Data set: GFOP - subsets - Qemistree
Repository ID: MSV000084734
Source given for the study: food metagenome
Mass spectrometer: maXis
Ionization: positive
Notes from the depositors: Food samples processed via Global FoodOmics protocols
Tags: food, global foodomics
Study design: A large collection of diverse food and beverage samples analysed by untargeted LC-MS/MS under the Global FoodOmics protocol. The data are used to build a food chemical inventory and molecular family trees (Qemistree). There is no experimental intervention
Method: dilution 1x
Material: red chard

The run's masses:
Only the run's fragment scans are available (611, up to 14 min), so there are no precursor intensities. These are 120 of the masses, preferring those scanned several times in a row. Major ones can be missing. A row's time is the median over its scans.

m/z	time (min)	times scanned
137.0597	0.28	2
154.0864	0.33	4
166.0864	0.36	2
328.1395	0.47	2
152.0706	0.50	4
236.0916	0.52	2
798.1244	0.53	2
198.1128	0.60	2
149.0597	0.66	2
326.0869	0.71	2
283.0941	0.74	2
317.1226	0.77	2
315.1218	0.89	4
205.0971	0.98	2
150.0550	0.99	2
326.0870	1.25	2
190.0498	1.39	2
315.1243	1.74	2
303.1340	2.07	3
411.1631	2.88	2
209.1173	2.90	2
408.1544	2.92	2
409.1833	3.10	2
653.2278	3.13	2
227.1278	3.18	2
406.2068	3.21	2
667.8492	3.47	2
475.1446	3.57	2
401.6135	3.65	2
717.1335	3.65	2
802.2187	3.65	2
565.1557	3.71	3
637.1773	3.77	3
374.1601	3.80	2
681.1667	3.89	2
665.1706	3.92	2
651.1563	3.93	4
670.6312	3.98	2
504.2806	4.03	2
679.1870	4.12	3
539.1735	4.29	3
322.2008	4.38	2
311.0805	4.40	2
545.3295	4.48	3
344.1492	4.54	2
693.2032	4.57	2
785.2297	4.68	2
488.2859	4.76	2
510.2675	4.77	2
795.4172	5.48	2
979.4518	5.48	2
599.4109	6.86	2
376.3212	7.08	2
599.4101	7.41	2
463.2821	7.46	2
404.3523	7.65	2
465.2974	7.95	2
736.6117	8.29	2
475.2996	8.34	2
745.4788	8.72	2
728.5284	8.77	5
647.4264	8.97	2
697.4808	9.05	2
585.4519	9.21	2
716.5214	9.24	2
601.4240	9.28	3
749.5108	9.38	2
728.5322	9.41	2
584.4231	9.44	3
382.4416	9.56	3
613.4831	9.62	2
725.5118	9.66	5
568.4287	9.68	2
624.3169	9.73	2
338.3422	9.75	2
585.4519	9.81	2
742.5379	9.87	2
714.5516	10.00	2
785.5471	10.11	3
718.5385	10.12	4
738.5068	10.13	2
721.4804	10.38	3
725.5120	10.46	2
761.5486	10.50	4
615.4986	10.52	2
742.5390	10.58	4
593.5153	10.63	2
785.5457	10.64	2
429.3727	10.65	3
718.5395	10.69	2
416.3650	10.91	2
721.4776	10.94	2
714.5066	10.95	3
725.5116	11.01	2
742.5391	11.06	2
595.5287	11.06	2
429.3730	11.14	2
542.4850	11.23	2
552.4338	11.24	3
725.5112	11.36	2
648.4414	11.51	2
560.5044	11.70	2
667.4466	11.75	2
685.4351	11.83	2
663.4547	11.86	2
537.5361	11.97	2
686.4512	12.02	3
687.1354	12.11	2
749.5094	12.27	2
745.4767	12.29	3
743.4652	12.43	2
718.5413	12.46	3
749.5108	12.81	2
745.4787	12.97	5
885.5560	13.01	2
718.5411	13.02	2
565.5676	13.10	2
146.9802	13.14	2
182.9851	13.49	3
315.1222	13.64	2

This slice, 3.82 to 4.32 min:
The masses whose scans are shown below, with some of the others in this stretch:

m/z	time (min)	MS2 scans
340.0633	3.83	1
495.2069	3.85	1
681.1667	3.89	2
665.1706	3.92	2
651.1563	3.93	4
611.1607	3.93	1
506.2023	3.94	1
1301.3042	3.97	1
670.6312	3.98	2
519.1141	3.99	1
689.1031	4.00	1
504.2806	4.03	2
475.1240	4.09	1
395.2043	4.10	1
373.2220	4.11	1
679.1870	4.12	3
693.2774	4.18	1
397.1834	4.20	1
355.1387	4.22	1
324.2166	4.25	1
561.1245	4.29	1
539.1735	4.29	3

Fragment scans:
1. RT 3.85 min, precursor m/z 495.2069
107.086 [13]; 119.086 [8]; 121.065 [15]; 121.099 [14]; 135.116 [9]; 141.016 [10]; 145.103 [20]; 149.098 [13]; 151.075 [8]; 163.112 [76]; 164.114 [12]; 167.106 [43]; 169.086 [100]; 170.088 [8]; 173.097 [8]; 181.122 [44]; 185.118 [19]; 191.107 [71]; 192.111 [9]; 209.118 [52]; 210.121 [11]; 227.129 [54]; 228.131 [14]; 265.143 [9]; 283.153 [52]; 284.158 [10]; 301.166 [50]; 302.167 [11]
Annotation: Low-mass fragments fit 163.112 C11H15O+, 135.116 C10H15+, 121.065 C8H9O+, 119.086 C9H11+.

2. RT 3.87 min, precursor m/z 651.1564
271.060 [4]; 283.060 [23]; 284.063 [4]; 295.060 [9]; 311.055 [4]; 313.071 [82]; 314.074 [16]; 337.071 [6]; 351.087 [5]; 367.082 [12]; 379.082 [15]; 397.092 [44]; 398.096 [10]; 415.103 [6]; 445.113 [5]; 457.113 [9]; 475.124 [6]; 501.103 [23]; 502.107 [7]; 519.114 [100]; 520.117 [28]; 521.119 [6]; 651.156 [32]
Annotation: Precursor loses C5H8O4 to 519.114. Likely Vitexin 6''-O-malonyl 2''-O-xyloside, O=C(O)CC(=O)OCC1OC(c2c(O)cc(O)c3c(=O)cc(-c4ccc(O)cc4)oc23)C(OC2OCC(O)C(O)C2O)C(O)C1O or a close isomer (C29H30O17, [M+H]+).

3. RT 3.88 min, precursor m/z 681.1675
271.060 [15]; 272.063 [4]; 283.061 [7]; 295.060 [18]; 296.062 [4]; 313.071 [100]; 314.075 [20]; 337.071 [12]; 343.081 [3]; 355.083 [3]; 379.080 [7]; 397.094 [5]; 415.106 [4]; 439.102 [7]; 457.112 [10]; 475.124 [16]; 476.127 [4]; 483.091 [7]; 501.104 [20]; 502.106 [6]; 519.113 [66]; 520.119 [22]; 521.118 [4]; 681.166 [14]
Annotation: Precursor loses C6H10O5 to 519.113, C6H12O6 to 501.104. [M+H]+ of C30H32O18; a weak lead is O=C(O)CC(=O)OCC1OC(c2c(O)cc(O)c3c(=O)cc(-c4ccc(O)cc4)oc23)C(OC2OC(CO)C(O)C(O)C2O)C(O)C1O or something close to it.
Structure candidates for C30H32O18 [M+H]+, most likely first: O=C(O)CC(=O)OCC1OC(c2c(O)cc(O)c3c(=O)cc(-c4ccc(O)cc4)oc23)C(OC2OC(CO)C(O)C(O)C2O)C(O)C1O, p=0.42; not listed, p=0.58

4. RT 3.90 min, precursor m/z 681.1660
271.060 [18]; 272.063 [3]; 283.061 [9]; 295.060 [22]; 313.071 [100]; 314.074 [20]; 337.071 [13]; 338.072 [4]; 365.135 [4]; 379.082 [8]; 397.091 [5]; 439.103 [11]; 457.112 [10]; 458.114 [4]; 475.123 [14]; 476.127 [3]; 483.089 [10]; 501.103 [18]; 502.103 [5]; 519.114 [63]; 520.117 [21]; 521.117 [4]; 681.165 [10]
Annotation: Precursor loses C6H10O5 to 519.114, C6H12O6 to 501.103. [M+H]+ of C30H32O18; a weak lead is O=C(O)CC(=O)OCC1OC(c2c(O)cc(O)c3c(=O)cc(-c4ccc(O)cc4)oc23)C(OC2OC(CO)C(O)C(O)C2O)C(O)C1O or something close to it.
Structure candidates for C30H32O18 [M+H]+, most likely first: O=C(O)CC(=O)OCC1OC(c2c(O)cc(O)c3c(=O)cc(-c4ccc(O)cc4)oc23)C(OC2OC(CO)C(O)C(O)C2O)C(O)C1O, p=0.42; not listed, p=0.58

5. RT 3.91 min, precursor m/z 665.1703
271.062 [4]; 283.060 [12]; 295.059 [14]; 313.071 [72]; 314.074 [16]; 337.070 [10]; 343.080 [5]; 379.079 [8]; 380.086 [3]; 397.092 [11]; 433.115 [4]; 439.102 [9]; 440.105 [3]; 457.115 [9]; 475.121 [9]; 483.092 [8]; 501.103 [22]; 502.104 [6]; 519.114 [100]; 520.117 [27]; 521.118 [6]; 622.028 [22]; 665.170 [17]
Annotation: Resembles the [M+H]+ spectrum of Vitexin-2''-O-rhamnoside (CC1OC(OC2C(c3c(O)cc(O)c4c(=O)cc(-c5ccc(O)cc5)oc34)OC(CO)C(O)C2O)C(O)C(O)C1O, m/z 579.1708); the precursor differs by +C3H2O3. Likely C30H32O17, observed as [M+H]+. The scaffold is a hypothesis.

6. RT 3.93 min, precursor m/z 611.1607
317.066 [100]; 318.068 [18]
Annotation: Ion formula C27H31O16+; adduct and structure open.

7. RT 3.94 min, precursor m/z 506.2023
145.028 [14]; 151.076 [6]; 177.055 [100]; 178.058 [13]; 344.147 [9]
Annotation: Ion formula C25H32NO10+; adduct and structure open.

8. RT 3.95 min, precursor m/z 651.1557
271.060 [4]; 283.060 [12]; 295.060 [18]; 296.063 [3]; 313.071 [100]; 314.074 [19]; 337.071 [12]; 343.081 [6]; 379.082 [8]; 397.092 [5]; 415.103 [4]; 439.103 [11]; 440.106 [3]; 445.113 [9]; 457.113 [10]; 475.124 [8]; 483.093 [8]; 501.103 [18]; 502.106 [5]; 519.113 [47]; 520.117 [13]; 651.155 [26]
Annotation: Ion formula C29H31O17+; adduct and structure open.

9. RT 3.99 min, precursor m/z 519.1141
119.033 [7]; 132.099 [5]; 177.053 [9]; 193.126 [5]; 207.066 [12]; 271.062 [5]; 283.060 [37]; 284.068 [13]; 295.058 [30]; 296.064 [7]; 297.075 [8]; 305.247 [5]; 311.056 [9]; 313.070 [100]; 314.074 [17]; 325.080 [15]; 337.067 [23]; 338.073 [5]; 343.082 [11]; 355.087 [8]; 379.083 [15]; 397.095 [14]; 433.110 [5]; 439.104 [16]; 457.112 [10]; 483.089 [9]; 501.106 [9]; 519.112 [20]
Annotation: Likely formula C24H22O13 ([M+H]+, ion C24H23O13+).

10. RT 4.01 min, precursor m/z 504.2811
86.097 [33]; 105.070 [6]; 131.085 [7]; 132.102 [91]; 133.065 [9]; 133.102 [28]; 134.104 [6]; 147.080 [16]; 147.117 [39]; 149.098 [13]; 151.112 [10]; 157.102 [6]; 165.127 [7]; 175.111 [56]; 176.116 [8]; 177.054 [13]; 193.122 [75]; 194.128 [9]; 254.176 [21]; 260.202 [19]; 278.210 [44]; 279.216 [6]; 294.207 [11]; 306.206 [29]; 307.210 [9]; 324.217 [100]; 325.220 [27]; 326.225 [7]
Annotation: Likely formula C24H41NO10 ([M+H]+, ion C24H42NO10+).
Structure candidates for C24H41NO10 [M+H]+, most likely first: CCC(C)C(NC(=O)CC1CCC(O)C1CC=CCCOC1OC(CO)C(O)C(O)C1O)C(=O)O, p=0.23; not listed, p=0.77

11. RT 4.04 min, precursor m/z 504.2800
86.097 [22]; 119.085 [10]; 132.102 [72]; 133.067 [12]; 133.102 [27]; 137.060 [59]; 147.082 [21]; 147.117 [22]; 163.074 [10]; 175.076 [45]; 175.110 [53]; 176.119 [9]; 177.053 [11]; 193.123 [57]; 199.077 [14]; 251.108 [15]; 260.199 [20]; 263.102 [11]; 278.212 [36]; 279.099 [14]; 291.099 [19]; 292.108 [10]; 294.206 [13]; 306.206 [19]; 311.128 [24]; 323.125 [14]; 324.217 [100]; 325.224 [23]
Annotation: Precursor loses C6H12O6 to 324.217. Tentative composition C24H42NO10+.

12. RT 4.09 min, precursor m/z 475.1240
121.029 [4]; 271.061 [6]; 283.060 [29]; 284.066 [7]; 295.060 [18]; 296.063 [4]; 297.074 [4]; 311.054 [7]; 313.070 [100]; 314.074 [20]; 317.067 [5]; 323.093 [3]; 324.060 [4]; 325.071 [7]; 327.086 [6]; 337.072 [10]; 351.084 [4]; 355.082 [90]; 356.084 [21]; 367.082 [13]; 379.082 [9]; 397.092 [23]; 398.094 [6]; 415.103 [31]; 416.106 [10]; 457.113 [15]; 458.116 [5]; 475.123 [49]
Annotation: Likely formula C23H22O11 ([M+H]+, ion C23H23O11+).

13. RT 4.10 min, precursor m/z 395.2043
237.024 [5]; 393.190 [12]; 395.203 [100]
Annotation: Ion formula C19H32NaO7+; adduct and structure open. Another ion of the same compound would help confirm this.

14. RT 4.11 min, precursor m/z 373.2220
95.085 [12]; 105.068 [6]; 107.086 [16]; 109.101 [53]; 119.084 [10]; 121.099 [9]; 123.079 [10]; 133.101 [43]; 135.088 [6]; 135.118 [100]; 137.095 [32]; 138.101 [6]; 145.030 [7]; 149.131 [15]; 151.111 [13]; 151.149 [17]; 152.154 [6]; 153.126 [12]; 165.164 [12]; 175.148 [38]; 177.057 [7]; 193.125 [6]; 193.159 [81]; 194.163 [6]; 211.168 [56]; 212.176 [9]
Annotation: Precursor loses C6H12O6 to 193.159. Likely formula C19H32O7 ([M+H]+, ion C19H33O7+). This scan alone may not settle the call.

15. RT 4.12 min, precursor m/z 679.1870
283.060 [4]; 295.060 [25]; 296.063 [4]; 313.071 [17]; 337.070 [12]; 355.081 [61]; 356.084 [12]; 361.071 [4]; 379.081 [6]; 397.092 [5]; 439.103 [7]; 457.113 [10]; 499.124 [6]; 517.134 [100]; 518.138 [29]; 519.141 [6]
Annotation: Likely formula C31H34O17 ([M+H]+, ion C31H35O17+).

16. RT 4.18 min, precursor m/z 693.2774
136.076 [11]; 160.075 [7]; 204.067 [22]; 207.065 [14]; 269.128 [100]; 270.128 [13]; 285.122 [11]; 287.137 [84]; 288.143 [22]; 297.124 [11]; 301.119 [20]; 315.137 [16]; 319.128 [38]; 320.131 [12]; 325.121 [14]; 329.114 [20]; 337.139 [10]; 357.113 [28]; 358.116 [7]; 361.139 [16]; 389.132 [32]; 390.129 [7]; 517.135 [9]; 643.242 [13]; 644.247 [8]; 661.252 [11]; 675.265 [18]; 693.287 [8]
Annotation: Precursor loses H2O to 675.265, CH4O to 661.252. Likely formula C35H40N4O11 ([M+H]+, ion C35H41N4O11+).

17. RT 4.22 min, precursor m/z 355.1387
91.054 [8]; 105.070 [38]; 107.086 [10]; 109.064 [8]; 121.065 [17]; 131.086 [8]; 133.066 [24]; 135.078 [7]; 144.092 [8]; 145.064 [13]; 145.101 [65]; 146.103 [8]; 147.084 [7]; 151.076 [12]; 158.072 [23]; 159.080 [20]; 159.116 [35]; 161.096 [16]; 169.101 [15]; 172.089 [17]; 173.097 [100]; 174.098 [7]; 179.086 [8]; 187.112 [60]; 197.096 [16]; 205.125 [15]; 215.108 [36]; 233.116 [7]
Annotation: Likely formula C17H22O8 ([M+H]+, ion C17H23O8+).

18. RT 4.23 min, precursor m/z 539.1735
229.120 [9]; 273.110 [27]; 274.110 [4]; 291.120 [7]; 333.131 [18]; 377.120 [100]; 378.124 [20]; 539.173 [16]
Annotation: Likely formula C23H32O13 ([M+Na]+, ion C23H32NaO13+).

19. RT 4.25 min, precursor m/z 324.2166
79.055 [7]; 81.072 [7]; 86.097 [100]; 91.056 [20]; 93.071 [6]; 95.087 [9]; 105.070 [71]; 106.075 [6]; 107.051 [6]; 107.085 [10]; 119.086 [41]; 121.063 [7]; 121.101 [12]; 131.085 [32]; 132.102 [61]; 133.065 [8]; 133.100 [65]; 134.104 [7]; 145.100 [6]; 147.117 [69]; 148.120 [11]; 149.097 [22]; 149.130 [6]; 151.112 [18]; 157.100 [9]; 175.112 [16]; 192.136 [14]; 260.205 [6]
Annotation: Likely JA-L-Ile, CCC=CCC1C(=O)CCC1CC(=O)NC(C(=O)O)C(C)CC or a close isomer (C18H29NO4, [M+H]+).

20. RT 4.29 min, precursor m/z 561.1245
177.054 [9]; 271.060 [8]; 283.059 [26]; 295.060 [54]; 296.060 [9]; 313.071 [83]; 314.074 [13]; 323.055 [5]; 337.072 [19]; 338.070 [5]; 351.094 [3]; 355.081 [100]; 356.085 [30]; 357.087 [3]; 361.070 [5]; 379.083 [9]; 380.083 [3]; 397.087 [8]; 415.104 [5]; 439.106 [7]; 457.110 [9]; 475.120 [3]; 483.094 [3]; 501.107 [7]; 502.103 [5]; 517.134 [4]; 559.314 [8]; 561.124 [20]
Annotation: Likely formula C26H24O14 ([M+H]+, ion C26H25O14+).
Structure candidates for C26H24O14 [M+H]+, most likely first: CC(=O)OC1C(c2c(O)cc(O)c3c(=O)c(-c4ccc(O)cc4)coc23)OC(COC(=O)CC(=O)O)C(O)C1O (in silico), p=0.13; CC(=O)OC1C(c2c(O)cc(O)c3c(=O)cc(-c4ccc(O)cc4)oc23)OC(COC(=O)CC(=O)O)C(O)C1O (in silico), p=0.09; not listed, p=0.78

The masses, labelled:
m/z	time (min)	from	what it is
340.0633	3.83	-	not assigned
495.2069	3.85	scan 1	not assigned
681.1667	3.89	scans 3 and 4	tentatively O=C(O)CC(=O)OCC1OC(c2c(O)cc(O)c3c(=O)cc(-c4ccc(O)cc4)oc23)C(OC2OC(CO)C(O)C(O)C2O)C(O)C1O or an isomer, C30H32O18 [M+H]+
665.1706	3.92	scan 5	probably C30H32O17 [M+H]+
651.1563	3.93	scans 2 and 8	likely Vitexin 6''-O-malonyl 2''-O-xyloside or an isomer, C29H30O17 [M+H]+
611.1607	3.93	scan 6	C27H31O16+
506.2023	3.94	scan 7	C25H32NO10+
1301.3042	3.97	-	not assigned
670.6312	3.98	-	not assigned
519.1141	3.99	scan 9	probably C24H22O13 [M+H]+
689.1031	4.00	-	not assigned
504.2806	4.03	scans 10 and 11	probably C24H41NO10 [M+H]+
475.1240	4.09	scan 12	probably C23H22O11 [M+H]+
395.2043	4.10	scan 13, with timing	probably [M+Na]+ of the molecule that gives 373.2220 (C19H32O7)
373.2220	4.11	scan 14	probably C19H32O7 [M+H]+
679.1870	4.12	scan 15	probably C31H34O17 [M+H]+
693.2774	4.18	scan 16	probably C35H40N4O11 [M+H]+
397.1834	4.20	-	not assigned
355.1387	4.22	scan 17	probably C17H22O8 [M+H]+
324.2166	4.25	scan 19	likely JA-L-Ile or an isomer, C18H29NO4 [M+H]+
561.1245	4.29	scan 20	probably C26H24O14 [M+H]+
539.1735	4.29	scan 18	probably C23H32O13 [M+Na]+

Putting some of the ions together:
- At 4.11 min, 2 masses probably come from one molecule, C19H32O7: 373.2220 [M+H]+ and 395.2043 [M+Na]+.